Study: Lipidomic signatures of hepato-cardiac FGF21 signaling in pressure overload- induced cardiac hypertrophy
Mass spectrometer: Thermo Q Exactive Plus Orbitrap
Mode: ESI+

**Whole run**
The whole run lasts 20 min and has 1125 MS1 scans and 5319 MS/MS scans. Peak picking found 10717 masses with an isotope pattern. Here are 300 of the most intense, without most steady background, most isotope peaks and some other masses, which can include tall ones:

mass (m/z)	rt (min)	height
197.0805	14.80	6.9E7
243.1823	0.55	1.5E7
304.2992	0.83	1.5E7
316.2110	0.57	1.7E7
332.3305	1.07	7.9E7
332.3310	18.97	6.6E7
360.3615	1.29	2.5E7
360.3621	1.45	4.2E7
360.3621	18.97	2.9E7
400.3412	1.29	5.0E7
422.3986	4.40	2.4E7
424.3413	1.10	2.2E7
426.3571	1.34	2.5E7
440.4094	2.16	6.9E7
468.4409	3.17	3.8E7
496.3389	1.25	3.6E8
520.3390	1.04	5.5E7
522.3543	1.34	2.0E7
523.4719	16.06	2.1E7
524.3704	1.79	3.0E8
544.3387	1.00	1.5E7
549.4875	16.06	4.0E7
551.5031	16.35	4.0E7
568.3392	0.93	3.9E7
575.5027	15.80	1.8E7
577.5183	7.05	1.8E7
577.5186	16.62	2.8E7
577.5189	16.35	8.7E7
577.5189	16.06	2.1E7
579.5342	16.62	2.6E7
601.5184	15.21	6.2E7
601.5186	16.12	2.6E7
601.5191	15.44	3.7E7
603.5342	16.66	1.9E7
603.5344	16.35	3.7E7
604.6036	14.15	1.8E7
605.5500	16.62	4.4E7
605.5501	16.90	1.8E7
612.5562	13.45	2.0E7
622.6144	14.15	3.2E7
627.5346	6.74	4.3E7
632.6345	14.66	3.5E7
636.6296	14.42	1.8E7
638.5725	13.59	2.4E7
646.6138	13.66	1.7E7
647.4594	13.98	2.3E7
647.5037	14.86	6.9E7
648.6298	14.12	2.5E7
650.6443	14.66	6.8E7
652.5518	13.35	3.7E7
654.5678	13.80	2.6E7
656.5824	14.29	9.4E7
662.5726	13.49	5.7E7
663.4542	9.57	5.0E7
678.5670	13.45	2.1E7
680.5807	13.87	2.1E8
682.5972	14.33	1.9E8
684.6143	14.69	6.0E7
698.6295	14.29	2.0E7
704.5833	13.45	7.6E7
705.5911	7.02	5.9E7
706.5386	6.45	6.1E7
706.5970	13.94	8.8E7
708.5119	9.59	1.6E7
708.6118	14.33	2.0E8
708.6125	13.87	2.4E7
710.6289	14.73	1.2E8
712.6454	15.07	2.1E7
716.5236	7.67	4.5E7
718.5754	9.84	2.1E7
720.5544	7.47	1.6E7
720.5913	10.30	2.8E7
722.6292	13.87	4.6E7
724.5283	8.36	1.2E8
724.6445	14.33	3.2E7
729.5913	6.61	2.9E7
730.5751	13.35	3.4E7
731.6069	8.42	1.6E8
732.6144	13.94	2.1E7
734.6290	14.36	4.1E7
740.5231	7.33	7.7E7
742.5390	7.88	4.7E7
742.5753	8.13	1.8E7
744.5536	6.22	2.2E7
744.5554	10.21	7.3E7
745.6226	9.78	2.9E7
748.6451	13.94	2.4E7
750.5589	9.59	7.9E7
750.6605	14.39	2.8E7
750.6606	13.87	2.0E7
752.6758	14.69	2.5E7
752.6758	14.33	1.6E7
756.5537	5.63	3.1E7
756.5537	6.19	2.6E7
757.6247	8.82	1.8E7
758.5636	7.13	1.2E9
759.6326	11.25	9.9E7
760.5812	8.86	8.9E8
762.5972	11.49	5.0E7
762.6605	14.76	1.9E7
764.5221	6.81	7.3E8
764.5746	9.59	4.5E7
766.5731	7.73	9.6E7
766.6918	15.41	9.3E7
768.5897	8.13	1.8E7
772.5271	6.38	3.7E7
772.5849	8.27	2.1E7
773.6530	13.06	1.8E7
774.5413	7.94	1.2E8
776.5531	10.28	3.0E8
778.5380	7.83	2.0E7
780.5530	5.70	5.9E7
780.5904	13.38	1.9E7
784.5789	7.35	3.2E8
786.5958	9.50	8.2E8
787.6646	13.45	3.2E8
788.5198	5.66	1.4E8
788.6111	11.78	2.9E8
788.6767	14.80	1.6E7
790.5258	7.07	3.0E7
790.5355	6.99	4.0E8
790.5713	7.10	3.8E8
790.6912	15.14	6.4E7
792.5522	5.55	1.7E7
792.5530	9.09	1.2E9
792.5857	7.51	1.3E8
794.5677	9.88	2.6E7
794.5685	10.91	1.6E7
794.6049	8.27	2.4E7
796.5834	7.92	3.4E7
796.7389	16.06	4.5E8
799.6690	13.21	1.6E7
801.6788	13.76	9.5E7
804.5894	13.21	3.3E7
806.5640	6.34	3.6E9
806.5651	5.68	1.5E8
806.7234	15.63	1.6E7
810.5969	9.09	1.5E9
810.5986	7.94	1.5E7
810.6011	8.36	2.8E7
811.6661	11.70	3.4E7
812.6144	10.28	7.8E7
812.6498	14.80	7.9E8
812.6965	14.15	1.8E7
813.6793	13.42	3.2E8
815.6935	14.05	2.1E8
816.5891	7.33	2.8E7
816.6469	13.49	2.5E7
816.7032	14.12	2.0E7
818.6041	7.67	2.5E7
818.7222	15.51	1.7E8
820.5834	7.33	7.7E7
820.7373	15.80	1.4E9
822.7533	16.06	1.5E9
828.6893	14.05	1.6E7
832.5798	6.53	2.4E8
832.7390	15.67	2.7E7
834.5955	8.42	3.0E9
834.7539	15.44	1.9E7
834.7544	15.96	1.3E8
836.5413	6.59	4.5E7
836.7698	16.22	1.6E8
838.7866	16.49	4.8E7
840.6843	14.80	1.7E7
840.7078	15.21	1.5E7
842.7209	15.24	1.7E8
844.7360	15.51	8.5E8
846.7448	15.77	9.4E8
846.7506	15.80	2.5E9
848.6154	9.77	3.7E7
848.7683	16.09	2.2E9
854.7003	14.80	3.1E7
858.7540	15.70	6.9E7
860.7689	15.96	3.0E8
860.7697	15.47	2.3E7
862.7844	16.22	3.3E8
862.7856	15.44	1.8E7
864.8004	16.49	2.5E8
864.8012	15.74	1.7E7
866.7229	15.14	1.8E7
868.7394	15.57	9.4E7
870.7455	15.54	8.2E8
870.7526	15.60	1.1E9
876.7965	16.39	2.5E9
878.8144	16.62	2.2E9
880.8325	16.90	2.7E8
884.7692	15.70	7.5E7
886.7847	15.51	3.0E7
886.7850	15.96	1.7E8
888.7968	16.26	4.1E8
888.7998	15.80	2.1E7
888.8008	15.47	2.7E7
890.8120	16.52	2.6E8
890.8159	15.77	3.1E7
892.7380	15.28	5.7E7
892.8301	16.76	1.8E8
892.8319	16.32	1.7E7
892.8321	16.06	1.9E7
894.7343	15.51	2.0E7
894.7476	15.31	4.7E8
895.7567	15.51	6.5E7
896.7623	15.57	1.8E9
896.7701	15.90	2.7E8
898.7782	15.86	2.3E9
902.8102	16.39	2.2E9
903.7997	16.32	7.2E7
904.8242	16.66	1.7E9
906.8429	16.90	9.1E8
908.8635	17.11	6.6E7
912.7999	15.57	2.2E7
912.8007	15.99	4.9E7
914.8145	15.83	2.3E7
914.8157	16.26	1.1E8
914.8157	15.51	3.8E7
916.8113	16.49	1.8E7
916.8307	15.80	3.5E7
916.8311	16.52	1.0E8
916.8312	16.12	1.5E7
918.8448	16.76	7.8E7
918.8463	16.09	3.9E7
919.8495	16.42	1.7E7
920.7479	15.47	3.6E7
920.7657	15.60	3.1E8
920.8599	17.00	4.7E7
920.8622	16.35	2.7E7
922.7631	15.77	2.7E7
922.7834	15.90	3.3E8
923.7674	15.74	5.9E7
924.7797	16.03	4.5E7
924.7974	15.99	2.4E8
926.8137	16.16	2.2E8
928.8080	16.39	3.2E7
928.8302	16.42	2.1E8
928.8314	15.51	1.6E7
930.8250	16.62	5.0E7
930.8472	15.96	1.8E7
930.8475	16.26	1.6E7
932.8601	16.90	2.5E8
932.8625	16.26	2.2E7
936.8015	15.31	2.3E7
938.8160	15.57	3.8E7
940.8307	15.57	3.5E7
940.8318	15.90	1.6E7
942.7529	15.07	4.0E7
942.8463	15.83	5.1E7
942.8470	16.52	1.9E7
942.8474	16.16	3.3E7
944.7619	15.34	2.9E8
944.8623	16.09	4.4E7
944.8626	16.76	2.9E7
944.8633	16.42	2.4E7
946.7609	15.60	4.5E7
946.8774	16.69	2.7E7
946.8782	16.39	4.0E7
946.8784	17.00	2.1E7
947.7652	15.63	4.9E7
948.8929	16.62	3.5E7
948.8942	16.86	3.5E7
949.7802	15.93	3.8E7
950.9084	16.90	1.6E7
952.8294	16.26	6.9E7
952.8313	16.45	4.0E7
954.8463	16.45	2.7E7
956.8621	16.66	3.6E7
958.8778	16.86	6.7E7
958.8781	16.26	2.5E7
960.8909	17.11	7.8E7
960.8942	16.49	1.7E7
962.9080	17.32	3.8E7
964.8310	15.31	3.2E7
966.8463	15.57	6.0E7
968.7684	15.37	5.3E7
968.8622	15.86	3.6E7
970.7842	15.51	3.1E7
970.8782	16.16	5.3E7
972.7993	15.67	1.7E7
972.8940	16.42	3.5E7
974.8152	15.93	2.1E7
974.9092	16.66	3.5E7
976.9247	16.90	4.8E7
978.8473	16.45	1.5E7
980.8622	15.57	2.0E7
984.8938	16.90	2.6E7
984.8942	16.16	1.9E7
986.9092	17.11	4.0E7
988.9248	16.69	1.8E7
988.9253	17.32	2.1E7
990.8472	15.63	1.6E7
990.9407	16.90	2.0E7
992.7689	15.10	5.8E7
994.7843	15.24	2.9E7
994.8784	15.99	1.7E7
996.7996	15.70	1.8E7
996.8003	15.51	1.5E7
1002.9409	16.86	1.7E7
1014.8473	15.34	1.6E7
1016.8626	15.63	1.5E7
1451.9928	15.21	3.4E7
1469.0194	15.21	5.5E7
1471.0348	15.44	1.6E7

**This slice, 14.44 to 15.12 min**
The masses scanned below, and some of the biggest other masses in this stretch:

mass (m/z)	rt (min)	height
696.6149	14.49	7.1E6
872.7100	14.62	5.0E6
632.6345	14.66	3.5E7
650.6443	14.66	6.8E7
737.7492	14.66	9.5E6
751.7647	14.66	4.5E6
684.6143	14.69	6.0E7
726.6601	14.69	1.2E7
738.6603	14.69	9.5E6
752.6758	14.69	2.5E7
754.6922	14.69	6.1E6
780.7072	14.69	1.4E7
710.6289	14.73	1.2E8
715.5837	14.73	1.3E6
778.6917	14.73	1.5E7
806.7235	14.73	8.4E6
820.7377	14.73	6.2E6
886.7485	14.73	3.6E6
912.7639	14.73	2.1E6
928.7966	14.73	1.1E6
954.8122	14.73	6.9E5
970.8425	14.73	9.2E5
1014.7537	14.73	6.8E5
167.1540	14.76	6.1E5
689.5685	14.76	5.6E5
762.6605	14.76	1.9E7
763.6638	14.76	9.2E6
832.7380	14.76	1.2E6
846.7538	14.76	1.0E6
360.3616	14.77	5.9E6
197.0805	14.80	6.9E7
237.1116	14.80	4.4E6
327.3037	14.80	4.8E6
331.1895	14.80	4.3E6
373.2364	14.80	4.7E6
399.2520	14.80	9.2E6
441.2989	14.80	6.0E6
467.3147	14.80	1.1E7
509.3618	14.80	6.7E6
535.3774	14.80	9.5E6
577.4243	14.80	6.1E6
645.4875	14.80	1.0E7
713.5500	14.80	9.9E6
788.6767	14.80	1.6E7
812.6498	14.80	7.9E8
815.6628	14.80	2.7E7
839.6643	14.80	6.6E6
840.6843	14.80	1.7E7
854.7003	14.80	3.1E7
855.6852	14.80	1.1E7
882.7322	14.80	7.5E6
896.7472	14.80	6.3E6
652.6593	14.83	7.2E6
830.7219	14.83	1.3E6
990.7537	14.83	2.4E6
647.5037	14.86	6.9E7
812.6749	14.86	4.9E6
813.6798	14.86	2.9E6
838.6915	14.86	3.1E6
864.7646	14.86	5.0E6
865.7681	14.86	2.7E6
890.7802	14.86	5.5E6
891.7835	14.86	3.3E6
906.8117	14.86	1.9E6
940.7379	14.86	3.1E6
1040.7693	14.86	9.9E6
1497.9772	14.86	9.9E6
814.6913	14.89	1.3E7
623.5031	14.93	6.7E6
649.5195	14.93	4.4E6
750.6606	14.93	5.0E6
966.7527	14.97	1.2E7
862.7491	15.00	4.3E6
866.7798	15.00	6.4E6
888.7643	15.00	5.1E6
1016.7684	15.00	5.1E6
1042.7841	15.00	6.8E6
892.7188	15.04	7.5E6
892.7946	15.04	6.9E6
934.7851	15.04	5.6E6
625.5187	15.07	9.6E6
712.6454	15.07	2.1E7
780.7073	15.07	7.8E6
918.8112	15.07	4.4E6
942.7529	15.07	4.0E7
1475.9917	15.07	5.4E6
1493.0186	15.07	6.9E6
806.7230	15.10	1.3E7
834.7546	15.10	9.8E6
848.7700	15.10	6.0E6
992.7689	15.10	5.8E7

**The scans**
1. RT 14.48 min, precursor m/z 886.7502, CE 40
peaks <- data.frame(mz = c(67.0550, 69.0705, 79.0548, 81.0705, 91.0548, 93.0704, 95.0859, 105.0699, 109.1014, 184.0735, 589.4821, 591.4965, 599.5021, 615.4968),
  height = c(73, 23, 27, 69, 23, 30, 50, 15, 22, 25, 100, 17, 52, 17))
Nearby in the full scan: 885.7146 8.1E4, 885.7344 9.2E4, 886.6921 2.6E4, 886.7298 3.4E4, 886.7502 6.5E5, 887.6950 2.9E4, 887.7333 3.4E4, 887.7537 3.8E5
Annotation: Tentative composition C55H100NO7+.
Peak formulas, by exact mass: 615.4968 = C39H67O5+; 599.5021 = C39H67O4+; 591.4965 = C37H67O5+; 589.4821 = C37H65O5+; 109.1014 = C8H13+; 105.0699 = C8H9+; 95.0859 = C7H11+; 93.0704 = C7H9+; 91.0548 = C7H7+; 81.0705 = C6H9+; 79.0548 = C6H7+; 69.0705 = C5H9+; 67.0550 = C5H7+

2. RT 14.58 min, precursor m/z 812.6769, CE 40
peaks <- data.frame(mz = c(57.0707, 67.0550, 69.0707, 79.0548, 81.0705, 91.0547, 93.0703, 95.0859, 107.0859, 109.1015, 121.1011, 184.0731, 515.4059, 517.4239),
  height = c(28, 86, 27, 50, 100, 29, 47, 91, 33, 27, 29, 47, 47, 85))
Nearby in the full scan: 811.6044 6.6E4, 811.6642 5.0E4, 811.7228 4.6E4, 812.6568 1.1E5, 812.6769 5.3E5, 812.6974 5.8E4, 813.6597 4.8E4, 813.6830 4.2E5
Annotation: Level 4: C51H90NO6+.
Peak formulas, by exact mass: 517.4239 = C33H57O4+; 121.1011 = C9H13+; 109.1015 = C8H13+; 107.0859 = C8H11+; 95.0859 = C7H11+; 93.0703 = C7H9+; 91.0547 = C7H7+; 81.0705 = C6H9+; 79.0548 = C6H7+; 69.0707 = C5H9+; 67.0550 = C5H7+; 57.0707 = C4H9+

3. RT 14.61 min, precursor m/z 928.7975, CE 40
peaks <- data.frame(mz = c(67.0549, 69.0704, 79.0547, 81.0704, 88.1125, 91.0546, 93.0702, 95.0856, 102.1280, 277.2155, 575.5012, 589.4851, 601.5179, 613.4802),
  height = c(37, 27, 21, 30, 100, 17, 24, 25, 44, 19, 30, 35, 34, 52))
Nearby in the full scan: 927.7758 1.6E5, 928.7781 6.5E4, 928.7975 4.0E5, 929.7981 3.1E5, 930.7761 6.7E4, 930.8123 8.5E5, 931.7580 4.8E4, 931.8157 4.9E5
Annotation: Small ions: 102.1280 C6H16N+, 95.0856 C7H11+, 93.0702 C7H9+, 91.0546 C7H7+, 88.1125 C5H14N+, 81.0704 C6H9+, 79.0547 C6H7+, 69.0704 C5H9+, 67.0549 C5H7+.

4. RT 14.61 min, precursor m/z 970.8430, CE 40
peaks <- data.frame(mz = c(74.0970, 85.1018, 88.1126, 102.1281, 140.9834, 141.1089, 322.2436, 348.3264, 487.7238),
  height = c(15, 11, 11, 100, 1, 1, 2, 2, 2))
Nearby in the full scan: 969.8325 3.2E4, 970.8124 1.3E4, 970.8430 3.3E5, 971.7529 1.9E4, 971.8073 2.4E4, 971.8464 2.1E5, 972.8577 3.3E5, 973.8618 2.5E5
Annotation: Small ions: 102.1281 C6H16N+, 88.1126 C5H14N+, 85.1018 C6H13+, 74.0970 C4H12N+.

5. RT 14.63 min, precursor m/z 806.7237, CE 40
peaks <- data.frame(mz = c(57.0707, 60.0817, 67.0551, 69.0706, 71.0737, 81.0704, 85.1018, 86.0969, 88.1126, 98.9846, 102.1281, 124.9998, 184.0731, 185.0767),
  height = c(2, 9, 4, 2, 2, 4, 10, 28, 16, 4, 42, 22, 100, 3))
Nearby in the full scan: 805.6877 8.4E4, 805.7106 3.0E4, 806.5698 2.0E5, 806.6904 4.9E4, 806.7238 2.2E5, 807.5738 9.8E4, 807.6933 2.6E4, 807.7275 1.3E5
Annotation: Small ions: 102.1281 C6H16N+, 88.1126 C5H14N+, 86.0969 C5H12N+, 85.1018 C6H13+, 60.0817 C3H10N+. The spectrum may be mixed.

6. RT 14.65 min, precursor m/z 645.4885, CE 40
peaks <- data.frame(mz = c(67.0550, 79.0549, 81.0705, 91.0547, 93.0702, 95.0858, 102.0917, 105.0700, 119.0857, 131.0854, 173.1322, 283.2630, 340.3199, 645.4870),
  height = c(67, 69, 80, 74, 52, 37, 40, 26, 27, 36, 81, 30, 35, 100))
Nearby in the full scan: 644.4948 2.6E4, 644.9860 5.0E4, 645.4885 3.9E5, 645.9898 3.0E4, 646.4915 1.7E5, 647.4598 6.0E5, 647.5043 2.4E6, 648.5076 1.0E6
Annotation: Small ions: 131.0854 C10H11+, 119.0857 C9H11+, 105.0700 C8H9+, 95.0858 C7H11+, 93.0702 C7H9+, 91.0547 C7H7+, 81.0705 C6H9+, 79.0549 C6H7+, 67.0550 C5H7+.

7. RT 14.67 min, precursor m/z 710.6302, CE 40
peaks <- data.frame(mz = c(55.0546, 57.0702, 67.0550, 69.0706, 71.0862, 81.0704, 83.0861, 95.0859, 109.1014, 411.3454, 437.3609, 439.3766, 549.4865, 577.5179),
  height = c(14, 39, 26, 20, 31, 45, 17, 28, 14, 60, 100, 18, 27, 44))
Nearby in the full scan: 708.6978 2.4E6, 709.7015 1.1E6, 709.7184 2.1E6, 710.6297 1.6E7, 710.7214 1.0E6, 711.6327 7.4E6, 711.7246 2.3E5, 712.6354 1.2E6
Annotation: Level 3: TG 40:1 | C43H80O6 | [M+NH4]+.
Peak formulas, by exact mass: 577.5179 = C37H69O4+; 549.4865 = C35H65O4+; 109.1014 = C8H13+; 95.0859 = C7H11+; 83.0861 = C6H11+; 81.0704 = C6H9+; 71.0862 = C5H11+; 69.0706 = C5H9+; 67.0550 = C5H7+; 57.0702 = C4H9+; 55.0546 = C4H7+

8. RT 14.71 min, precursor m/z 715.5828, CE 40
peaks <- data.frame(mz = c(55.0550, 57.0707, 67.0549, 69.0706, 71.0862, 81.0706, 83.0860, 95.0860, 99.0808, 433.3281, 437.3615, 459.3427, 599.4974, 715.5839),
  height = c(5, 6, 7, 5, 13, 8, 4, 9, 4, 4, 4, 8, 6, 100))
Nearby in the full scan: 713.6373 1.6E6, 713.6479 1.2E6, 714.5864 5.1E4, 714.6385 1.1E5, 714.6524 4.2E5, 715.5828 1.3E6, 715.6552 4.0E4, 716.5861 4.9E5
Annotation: Appears at about the same time as scan 7, and the two masses fit one molecule, C43H80O6, as [M+NH4]+ there and [M+Na]+ here. So this ion is probably C43H80NaO6+.
Peak formulas, by exact mass: 715.5839 = C43H80NaO6+ precursor; 433.3281 = C25H46NaO4+; 99.0808 = C6H11O+; 95.0860 = C7H11+; 83.0860 = C6H11+; 81.0706 = C6H9+; 71.0862 = C5H11+; 69.0706 = C5H9+; 67.0549 = C5H7+; 57.0707 = C4H9+; 55.0550 = C4H7+

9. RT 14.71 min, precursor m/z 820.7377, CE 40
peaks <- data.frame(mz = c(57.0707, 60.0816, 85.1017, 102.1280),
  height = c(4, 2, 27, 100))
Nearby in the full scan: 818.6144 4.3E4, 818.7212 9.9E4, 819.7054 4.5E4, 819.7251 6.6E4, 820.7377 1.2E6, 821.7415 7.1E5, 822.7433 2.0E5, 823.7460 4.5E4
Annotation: Tentative composition C51H98NO6+. Class: Glycerolipids.
Peak formulas, by exact mass: 85.1017 = C6H13+; 57.0707 = C4H9+

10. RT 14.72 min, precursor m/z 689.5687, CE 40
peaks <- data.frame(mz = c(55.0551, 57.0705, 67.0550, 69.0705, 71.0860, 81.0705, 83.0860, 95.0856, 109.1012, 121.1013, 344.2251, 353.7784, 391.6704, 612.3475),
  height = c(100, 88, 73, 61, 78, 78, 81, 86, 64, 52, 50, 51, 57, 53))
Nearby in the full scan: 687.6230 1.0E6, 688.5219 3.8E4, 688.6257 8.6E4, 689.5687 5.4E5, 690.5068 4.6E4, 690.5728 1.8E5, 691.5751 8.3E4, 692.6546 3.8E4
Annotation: Tentative composition C41H78NaO6+.
Peak formulas, by exact mass: 121.1013 = C9H13+; 109.1012 = C8H13+; 95.0856 = C7H11+; 83.0860 = C6H11+; 81.0705 = C6H9+; 71.0860 = C5H11+; 69.0705 = C5H9+; 67.0550 = C5H7+; 57.0705 = C4H9+; 55.0551 = C4H7+

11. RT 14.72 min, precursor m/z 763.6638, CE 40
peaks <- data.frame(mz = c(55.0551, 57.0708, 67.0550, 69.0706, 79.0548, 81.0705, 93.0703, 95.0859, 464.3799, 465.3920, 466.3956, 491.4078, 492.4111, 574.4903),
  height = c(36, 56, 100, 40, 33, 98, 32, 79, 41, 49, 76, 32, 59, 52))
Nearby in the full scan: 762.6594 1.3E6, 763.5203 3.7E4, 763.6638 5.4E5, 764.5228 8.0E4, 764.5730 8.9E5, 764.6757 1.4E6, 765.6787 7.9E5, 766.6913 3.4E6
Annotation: Tentative composition C47H88NO6+.

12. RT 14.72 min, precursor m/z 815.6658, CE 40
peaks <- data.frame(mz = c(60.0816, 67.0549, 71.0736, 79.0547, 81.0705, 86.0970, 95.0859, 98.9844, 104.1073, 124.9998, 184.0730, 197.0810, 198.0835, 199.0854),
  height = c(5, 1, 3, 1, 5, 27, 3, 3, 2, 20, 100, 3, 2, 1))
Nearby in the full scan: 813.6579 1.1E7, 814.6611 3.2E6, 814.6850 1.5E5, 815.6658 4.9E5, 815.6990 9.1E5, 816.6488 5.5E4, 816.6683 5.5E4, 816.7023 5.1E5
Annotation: Tentatively the lipid PC O-38:3 (C46H88NO7P, [M+NH4]+). The spectrum may be mixed.
Peak formulas, by exact mass: 184.0730 = C5H15NO4P+; 124.9998 = C2H6O4P+; 86.0970 = C5H12N+; 81.0705 = C6H9+; 60.0816 = C3H10N+

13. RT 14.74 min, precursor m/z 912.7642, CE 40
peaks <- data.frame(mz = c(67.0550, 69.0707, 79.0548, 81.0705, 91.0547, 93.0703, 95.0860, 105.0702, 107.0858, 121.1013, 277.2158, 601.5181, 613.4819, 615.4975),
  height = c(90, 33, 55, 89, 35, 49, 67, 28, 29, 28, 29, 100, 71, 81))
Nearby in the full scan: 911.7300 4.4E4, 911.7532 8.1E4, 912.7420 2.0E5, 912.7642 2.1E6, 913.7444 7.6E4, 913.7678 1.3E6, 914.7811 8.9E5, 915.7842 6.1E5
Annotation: Tentative composition C57H102NO7+.
Peak formulas, by exact mass: 615.4975 = C39H67O5+; 613.4819 = C39H65O5+; 601.5181 = C39H69O4+; 277.2158 = C18H29O2+; 121.1013 = C9H13+; 107.0858 = C8H11+; 105.0702 = C8H9+; 95.0860 = C7H11+; 93.0703 = C7H9+; 91.0547 = C7H7+; 81.0705 = C6H9+; 79.0548 = C6H7+; 69.0707 = C5H9+; 67.0550 = C5H7+

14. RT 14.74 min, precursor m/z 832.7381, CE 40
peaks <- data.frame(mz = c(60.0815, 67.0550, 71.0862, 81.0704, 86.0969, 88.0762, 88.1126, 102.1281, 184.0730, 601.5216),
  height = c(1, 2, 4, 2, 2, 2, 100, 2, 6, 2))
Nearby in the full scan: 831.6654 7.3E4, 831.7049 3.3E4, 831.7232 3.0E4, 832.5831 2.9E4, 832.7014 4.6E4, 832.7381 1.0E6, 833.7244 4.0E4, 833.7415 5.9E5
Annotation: Composition C52H98NO6+; not identified further. Class: Glycerolipids.

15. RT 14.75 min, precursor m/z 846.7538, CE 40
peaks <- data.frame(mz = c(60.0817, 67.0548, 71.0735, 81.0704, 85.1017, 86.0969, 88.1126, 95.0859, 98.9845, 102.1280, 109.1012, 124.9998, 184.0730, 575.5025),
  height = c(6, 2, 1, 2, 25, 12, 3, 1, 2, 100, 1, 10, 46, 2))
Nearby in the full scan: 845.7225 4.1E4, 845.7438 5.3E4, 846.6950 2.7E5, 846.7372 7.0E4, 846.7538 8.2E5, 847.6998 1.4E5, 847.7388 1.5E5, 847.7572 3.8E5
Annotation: Small ions: 102.1280 C6H16N+, 86.0969 C5H12N+, 85.1017 C6H13+, 60.0817 C3H10N+.

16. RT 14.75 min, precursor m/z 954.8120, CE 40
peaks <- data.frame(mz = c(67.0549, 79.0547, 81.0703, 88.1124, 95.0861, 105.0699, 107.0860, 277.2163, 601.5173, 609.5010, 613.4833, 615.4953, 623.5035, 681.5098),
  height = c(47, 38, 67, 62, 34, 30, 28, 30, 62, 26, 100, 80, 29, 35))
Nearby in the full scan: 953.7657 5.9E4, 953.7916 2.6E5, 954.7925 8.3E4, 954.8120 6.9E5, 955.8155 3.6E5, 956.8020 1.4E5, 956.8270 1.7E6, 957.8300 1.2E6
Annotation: Tentative composition C60H108NO7+.
Peak formulas, by exact mass: 623.5035 = C41H67O4+; 613.4833 = C39H65O5+; 609.5010 = C36H67NO6+•; 601.5173 = C39H69O4+; 277.2163 = C18H29O2+; 107.0860 = C8H11+; 105.0699 = C8H9+; 95.0861 = C7H11+; 81.0703 = C6H9+; 79.0547 = C6H7+; 67.0549 = C5H7+

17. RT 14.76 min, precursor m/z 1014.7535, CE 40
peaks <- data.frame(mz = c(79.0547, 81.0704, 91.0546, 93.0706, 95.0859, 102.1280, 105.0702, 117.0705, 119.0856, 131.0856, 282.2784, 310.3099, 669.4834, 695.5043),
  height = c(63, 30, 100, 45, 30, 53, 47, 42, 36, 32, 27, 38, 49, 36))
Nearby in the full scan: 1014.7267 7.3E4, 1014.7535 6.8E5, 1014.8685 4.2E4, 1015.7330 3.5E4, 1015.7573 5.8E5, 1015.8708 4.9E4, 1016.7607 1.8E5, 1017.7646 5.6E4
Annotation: Composition C67H100NO6+; not identified further.
Peak formulas, by exact mass: 695.5043 = C47H67O4+; 310.3099 = C20H40NO+; 282.2784 = C18H36NO+; 131.0856 = C10H11+; 119.0856 = C9H11+; 117.0705 = C9H9+; 105.0702 = C8H9+; 95.0859 = C7H11+; 93.0706 = C7H9+; 91.0546 = C7H7+; 81.0704 = C6H9+; 79.0547 = C6H7+

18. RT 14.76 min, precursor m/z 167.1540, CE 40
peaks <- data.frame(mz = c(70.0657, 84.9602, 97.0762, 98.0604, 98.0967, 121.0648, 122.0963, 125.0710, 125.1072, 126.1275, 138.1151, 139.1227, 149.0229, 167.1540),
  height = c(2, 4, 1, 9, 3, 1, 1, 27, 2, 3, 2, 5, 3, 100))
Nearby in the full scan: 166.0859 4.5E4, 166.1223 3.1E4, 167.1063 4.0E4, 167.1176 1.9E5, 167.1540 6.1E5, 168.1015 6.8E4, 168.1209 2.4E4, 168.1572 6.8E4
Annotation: Tentative composition C10H19N2+.

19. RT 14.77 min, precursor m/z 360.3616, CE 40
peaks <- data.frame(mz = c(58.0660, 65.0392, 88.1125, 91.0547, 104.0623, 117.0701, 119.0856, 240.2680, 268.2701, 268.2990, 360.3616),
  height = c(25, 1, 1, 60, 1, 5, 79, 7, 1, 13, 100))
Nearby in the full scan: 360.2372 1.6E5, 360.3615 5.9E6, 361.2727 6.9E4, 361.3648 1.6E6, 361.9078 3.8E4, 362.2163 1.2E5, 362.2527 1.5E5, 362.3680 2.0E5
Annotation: Composition C25H46N+; not identified further.
Peak formulas, by exact mass: 360.3616 = C25H46N+ precursor; 240.2680 = C16H34N+; 119.0856 = C9H11+; 117.0701 = C9H9+; 91.0547 = C7H7+; 58.0660 = C3H8N+

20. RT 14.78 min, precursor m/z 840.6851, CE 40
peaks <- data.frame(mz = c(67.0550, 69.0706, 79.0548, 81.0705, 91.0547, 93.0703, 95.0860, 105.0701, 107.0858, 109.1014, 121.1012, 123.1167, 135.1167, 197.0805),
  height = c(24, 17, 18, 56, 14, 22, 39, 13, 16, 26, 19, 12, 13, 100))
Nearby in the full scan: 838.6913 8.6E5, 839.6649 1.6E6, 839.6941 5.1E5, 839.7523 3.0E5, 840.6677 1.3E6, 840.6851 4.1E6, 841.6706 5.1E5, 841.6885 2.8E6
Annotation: Small ions: 135.1167 C10H15+, 123.1167 C9H15+, 121.1012 C9H13+, 109.1014 C8H13+, 107.0858 C8H11+, 105.0701 C8H9+, 95.0860 C7H11+, 93.0703 C7H9+, 91.0547 C7H7+, 81.0705 C6H9+, 79.0548 C6H7+, 69.0706 C5H9+, 67.0550 C5H7+.

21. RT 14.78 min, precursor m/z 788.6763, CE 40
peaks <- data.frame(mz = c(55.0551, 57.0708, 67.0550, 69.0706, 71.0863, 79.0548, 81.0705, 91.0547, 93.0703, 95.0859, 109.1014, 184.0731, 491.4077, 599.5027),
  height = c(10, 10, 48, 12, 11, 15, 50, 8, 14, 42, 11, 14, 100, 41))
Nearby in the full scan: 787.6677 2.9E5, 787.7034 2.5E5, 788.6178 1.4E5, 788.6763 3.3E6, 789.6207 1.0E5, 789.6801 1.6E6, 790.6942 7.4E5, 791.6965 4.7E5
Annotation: [M+NH4]+ of TG 46:4, C49H86O6 (rule-based lipid annotation).
Peak formulas, by exact mass: 599.5027 = C39H67O4+; 109.1014 = C8H13+; 95.0859 = C7H11+; 93.0703 = C7H9+; 91.0547 = C7H7+; 81.0705 = C6H9+; 79.0548 = C6H7+; 71.0863 = C5H11+; 69.0706 = C5H9+; 67.0550 = C5H7+; 57.0708 = C4H9+; 55.0551 = C4H7+

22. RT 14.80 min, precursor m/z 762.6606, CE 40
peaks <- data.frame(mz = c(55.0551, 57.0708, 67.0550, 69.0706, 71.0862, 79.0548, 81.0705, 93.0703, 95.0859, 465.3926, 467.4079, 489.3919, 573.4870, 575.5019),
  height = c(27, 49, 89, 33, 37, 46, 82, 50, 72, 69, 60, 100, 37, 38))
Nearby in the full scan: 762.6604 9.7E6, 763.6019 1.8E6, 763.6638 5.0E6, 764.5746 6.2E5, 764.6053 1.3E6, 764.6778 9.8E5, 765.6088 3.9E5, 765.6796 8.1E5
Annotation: triacylglycerol; TG 44:3; C47H84O6; [M+NH4]+.
Peak formulas, by exact mass: 575.5019 = C37H67O4+; 573.4870 = C37H65O4+; 465.3926 = C29H53O4+; 95.0859 = C7H11+; 93.0703 = C7H9+; 81.0705 = C6H9+; 79.0548 = C6H7+; 71.0862 = C5H11+; 69.0706 = C5H9+; 67.0550 = C5H7+; 57.0708 = C4H9+; 55.0551 = C4H7+

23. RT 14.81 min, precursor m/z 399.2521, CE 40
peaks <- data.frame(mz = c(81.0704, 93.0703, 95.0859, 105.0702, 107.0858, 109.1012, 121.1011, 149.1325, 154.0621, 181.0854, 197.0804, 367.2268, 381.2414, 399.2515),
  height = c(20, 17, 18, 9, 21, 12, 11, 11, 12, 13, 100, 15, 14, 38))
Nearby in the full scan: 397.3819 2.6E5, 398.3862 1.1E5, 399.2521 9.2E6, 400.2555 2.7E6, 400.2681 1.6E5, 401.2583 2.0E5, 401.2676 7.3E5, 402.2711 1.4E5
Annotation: Tentative composition C25H35O4+.
Peak formulas, by exact mass: 399.2515 = C25H35O4+ precursor; 381.2414 = C25H33O3+; 367.2268 = C24H31O3+; 197.0804 = C10H13O4+; 154.0621 = C8H10O3+•; 149.1325 = C11H17+; 121.1011 = C9H13+; 109.1012 = C8H13+; 107.0858 = C8H11+; 105.0702 = C8H9+; 95.0859 = C7H11+; 93.0703 = C7H9+; 81.0704 = C6H9+

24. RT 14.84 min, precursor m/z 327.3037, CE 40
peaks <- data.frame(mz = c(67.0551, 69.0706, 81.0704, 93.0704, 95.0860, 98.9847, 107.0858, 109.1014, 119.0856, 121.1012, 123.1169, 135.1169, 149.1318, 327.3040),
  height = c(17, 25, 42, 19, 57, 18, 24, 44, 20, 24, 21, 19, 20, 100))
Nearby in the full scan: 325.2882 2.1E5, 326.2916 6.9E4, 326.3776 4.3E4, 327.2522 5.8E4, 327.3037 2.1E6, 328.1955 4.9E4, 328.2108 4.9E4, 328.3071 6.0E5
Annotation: Composition C24H39+; not identified further.
Peak formulas, by exact mass: 327.3040 = C24H39+ precursor; 135.1169 = C10H15+; 123.1169 = C9H15+; 121.1012 = C9H13+; 119.0856 = C9H11+; 109.1014 = C8H13+; 107.0858 = C8H11+; 95.0860 = C7H11+; 93.0704 = C7H9+; 81.0704 = C6H9+; 69.0706 = C5H9+; 67.0551 = C5H7+

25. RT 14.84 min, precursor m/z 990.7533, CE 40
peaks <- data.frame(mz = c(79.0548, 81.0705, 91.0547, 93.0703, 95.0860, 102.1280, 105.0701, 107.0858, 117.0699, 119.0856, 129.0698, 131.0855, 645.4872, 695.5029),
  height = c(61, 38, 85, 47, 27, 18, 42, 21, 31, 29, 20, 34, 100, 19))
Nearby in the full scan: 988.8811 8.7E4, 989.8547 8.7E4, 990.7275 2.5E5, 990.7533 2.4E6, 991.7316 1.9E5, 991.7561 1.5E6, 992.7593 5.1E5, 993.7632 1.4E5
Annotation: Composition C65H100NO6+; not identified further.
Peak formulas, by exact mass: 695.5029 = C47H67O4+; 645.4872 = C43H65O4+; 131.0855 = C10H11+; 129.0698 = C10H9+; 119.0856 = C9H11+; 117.0699 = C9H9+; 107.0858 = C8H11+; 105.0701 = C8H9+; 95.0860 = C7H11+; 93.0703 = C7H9+; 91.0547 = C7H7+; 81.0705 = C6H9+; 79.0548 = C6H7+

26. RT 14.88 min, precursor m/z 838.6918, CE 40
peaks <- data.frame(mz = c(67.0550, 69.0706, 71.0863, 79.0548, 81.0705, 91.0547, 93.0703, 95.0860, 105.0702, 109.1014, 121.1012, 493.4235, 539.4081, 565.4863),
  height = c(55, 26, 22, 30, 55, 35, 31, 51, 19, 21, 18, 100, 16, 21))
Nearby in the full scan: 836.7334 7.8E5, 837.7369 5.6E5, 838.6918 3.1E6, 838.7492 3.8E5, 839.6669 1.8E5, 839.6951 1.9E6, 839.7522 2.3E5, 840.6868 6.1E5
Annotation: [M+NH4]+ of TG 50:7, C53H88O6 (rule-based lipid annotation).
Peak formulas, by exact mass: 565.4863 = C35H65O5+; 539.4081 = C35H55O4+; 121.1012 = C9H13+; 109.1014 = C8H13+; 105.0702 = C8H9+; 95.0860 = C7H11+; 93.0703 = C7H9+; 91.0547 = C7H7+; 81.0705 = C6H9+; 79.0548 = C6H7+; 71.0863 = C5H11+; 69.0706 = C5H9+; 67.0550 = C5H7+

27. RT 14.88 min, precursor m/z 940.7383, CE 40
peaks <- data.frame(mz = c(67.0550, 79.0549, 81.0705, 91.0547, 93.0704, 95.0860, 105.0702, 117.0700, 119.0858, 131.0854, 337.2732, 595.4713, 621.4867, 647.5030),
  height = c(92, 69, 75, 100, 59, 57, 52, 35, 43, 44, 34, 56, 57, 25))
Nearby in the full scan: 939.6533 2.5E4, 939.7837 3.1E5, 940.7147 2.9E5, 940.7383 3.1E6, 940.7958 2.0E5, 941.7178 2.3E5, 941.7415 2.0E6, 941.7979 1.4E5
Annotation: triacylglycerol; TG 58:12; C61H94O6; [M+NH4]+.
Peak formulas, by exact mass: 647.5030 = C43H67O4+; 621.4867 = C41H65O4+; 595.4713 = C39H63O4+; 337.2732 = C21H37O3+; 131.0854 = C10H11+; 119.0858 = C9H11+; 117.0700 = C9H9+; 105.0702 = C8H9+; 95.0860 = C7H11+; 93.0704 = C7H9+; 91.0547 = C7H7+; 81.0705 = C6H9+; 79.0549 = C6H7+; 67.0550 = C5H7+

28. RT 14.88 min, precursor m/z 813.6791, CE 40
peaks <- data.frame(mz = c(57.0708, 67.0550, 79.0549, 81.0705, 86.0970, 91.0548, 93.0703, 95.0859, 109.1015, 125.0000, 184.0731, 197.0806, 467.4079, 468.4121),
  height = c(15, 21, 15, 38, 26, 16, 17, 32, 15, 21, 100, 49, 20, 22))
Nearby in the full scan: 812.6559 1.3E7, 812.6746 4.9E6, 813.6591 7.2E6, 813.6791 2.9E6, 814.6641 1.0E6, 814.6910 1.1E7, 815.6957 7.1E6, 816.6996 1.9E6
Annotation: [M+H]+ of SM 42:2;O2, C47H93N2O6P. This scan alone may not settle the call. The spectrum may be mixed.
Peak formulas, by exact mass: 184.0731 = C5H15NO4P+; 125.0000 = C2H6O4P+; 109.1015 = C8H13+; 95.0859 = C7H11+; 93.0703 = C7H9+; 91.0548 = C7H7+; 86.0970 = C5H12N+; 81.0705 = C6H9+; 79.0549 = C6H7+; 67.0550 = C5H7+; 57.0708 = C4H9+

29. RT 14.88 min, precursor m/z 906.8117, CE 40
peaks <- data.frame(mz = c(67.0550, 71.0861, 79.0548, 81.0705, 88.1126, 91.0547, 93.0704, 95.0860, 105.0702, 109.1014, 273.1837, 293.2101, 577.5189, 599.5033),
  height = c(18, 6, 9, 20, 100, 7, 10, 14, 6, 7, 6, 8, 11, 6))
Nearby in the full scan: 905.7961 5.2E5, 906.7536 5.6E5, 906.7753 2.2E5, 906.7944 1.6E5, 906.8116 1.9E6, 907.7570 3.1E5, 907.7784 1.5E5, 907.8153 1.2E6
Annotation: Small ions: 109.1014 C8H13+, 105.0702 C8H9+, 95.0860 C7H11+, 93.0704 C7H9+, 91.0547 C7H7+, 88.1126 C5H14N+, 81.0705 C6H9+, 79.0548 C6H7+, 71.0861 C5H11+, 67.0550 C5H7+.

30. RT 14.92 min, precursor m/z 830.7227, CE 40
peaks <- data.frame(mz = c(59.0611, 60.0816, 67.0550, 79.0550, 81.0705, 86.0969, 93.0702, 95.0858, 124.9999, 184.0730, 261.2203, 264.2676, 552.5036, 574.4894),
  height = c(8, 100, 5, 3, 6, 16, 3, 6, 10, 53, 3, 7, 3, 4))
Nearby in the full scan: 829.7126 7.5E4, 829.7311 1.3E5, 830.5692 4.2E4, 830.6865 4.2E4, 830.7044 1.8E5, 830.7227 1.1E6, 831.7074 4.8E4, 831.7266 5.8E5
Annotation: Small ions: 95.0858 C7H11+, 86.0969 C5H12N+, 81.0705 C6H9+, 60.0816 C3H10N+, 59.0611 C2H7N2+.

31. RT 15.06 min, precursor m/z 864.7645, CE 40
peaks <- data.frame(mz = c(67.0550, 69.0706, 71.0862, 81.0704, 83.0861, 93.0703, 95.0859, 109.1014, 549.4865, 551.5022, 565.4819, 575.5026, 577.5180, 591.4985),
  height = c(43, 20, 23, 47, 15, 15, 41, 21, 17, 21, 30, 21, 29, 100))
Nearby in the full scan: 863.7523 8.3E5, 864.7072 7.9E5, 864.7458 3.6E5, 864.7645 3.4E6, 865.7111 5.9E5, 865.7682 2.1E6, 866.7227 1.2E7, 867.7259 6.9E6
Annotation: Tentative composition C53H102NO7+.
Peak formulas, by exact mass: 591.4985 = C37H67O5+; 577.5180 = C37H69O4+; 575.5026 = C37H67O4+; 565.4819 = C35H65O5+; 551.5022 = C35H67O4+; 549.4865 = C35H65O4+; 109.1014 = C8H13+; 95.0859 = C7H11+; 93.0703 = C7H9+; 83.0861 = C6H11+; 81.0704 = C6H9+; 71.0862 = C5H11+; 69.0706 = C5H9+; 67.0550 = C5H7+

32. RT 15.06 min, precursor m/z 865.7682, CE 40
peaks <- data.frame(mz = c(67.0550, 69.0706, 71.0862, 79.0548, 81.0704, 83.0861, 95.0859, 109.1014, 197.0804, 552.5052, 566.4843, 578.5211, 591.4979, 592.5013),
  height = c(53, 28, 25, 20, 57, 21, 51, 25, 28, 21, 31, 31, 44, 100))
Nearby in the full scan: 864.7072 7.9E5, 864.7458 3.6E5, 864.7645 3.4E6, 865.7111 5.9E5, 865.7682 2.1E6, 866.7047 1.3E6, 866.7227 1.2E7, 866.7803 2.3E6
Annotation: Tentative composition C53H102NO7+. The selected precursor is its M+1 isotope peak.

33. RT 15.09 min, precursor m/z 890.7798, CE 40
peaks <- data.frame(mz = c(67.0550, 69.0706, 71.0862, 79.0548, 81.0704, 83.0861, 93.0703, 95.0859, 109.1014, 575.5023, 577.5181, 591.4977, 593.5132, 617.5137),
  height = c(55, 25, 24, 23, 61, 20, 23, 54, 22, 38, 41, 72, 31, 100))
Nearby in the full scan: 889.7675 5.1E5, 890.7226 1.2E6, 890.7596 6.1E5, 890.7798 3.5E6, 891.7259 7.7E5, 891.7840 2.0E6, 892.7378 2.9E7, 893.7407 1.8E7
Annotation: Tentative composition C55H104NO7+.
Peak formulas, by exact mass: 617.5137 = C39H69O5+; 593.5132 = C37H69O5+; 591.4977 = C37H67O5+; 577.5181 = C37H69O4+; 575.5023 = C37H67O4+; 109.1014 = C8H13+; 95.0859 = C7H11+; 93.0703 = C7H9+; 83.0861 = C6H11+; 81.0704 = C6H9+; 79.0548 = C6H7+; 71.0862 = C5H11+; 69.0706 = C5H9+; 67.0550 = C5H7+

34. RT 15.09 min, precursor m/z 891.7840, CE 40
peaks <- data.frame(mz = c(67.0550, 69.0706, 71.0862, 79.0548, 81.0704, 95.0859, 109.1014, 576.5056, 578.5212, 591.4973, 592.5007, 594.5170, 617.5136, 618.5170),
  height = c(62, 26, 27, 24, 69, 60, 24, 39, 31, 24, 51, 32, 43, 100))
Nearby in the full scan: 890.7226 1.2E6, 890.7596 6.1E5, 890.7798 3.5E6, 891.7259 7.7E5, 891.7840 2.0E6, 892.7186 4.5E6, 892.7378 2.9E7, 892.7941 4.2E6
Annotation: Composition C55H104NO7+; not identified further. Class: Glycerolipids. The selected precursor is its M+1 isotope peak.

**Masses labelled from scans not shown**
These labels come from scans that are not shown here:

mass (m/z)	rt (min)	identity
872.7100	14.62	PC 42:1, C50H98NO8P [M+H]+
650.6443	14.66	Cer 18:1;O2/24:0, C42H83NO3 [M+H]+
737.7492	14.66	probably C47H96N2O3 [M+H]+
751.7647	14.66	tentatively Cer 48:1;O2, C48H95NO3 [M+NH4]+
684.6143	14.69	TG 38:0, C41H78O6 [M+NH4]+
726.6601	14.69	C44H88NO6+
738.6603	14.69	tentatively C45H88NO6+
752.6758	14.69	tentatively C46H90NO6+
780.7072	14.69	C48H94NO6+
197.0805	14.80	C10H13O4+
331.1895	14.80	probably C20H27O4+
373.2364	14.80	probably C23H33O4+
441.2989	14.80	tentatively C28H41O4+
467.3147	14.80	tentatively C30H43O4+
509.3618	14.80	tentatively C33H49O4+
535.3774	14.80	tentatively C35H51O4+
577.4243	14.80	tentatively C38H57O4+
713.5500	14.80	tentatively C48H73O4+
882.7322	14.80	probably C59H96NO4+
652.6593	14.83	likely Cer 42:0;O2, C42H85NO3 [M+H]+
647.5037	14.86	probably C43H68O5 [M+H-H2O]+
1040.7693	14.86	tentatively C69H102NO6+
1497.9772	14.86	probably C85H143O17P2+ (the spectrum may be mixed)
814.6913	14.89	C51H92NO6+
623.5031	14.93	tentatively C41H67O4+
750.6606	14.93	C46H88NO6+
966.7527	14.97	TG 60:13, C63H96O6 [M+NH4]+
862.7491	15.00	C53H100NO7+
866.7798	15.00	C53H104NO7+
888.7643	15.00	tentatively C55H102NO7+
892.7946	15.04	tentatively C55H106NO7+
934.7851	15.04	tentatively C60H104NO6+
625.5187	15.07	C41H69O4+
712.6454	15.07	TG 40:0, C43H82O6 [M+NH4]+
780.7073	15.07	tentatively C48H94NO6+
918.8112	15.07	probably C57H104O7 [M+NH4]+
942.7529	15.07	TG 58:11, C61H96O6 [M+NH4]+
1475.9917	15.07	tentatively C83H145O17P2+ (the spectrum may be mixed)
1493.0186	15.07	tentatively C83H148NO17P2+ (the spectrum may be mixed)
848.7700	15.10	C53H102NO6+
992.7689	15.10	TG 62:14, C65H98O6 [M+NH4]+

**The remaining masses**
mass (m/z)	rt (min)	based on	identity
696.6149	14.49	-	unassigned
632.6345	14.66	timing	probably [M+H-H2O]+ of the molecule that gives 650.6443 (Cer 18:1;O2/24:0)
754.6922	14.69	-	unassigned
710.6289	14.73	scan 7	TG 40:1, C43H80O6 [M+NH4]+
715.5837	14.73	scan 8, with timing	probably [M+Na]+ of the molecule that gives 710.6289 (TG 40:1)
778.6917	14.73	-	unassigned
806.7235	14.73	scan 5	unassigned
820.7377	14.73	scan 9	tentatively C51H98NO6+
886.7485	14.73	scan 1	tentatively C55H100NO7+
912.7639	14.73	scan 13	tentatively C57H102NO7+
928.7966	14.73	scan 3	unassigned
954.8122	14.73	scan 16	tentatively C60H108NO7+
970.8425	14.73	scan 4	unassigned
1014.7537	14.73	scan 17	C67H100NO6+
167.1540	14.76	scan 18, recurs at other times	tentatively C10H19N2+ (perhaps background, or a peak's tail)
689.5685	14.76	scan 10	tentatively C41H78NaO6+
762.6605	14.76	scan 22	TG 44:3, C47H84O6 [M+NH4]+
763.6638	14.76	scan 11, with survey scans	probably an isotope peak of 762.6605
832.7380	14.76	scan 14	C52H98NO6+
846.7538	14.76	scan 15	unassigned
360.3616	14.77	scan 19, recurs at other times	C25H46N+ (perhaps background, or a peak's tail)
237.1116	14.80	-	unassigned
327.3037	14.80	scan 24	C24H39+
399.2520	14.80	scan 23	tentatively C25H35O4+
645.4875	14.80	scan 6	unassigned
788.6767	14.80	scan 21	TG 46:4, C49H86O6 [M+NH4]+
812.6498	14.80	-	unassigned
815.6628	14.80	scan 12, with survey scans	probably an isotope peak of 812.6498, and not the ion that its scan alone suggests
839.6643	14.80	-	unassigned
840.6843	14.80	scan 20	unassigned
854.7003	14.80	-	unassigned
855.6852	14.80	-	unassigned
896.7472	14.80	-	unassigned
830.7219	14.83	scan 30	unassigned
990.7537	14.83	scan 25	C65H100NO6+
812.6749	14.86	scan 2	C51H90NO6+
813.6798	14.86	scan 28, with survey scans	probably an isotope peak of 812.6749, and not the ion that its scan alone suggests
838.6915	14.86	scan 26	TG 50:7, C53H88O6 [M+NH4]+
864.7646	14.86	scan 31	tentatively C53H102NO7+
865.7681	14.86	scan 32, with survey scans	probably an isotope peak of 864.7646
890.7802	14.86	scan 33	tentatively C55H104NO7+
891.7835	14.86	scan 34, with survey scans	probably an isotope peak of 890.7802
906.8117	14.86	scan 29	unassigned
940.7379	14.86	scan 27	TG 58:12, C61H94O6 [M+NH4]+
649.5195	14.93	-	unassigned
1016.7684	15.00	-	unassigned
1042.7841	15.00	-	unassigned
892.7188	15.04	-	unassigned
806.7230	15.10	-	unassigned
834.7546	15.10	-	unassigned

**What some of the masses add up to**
- At 14.66 min, 2 masses probably come from one molecule, Cer 18:1;O2/24:0 (C42H83NO3): 650.6443 [M+H]+ and 632.6345 [M+H-H2O]+.
- At 14.73 min, 2 masses probably come from one molecule, TG 40:1 (C43H80O6): 710.6289 [M+NH4]+ and 715.5837 [M+Na]+.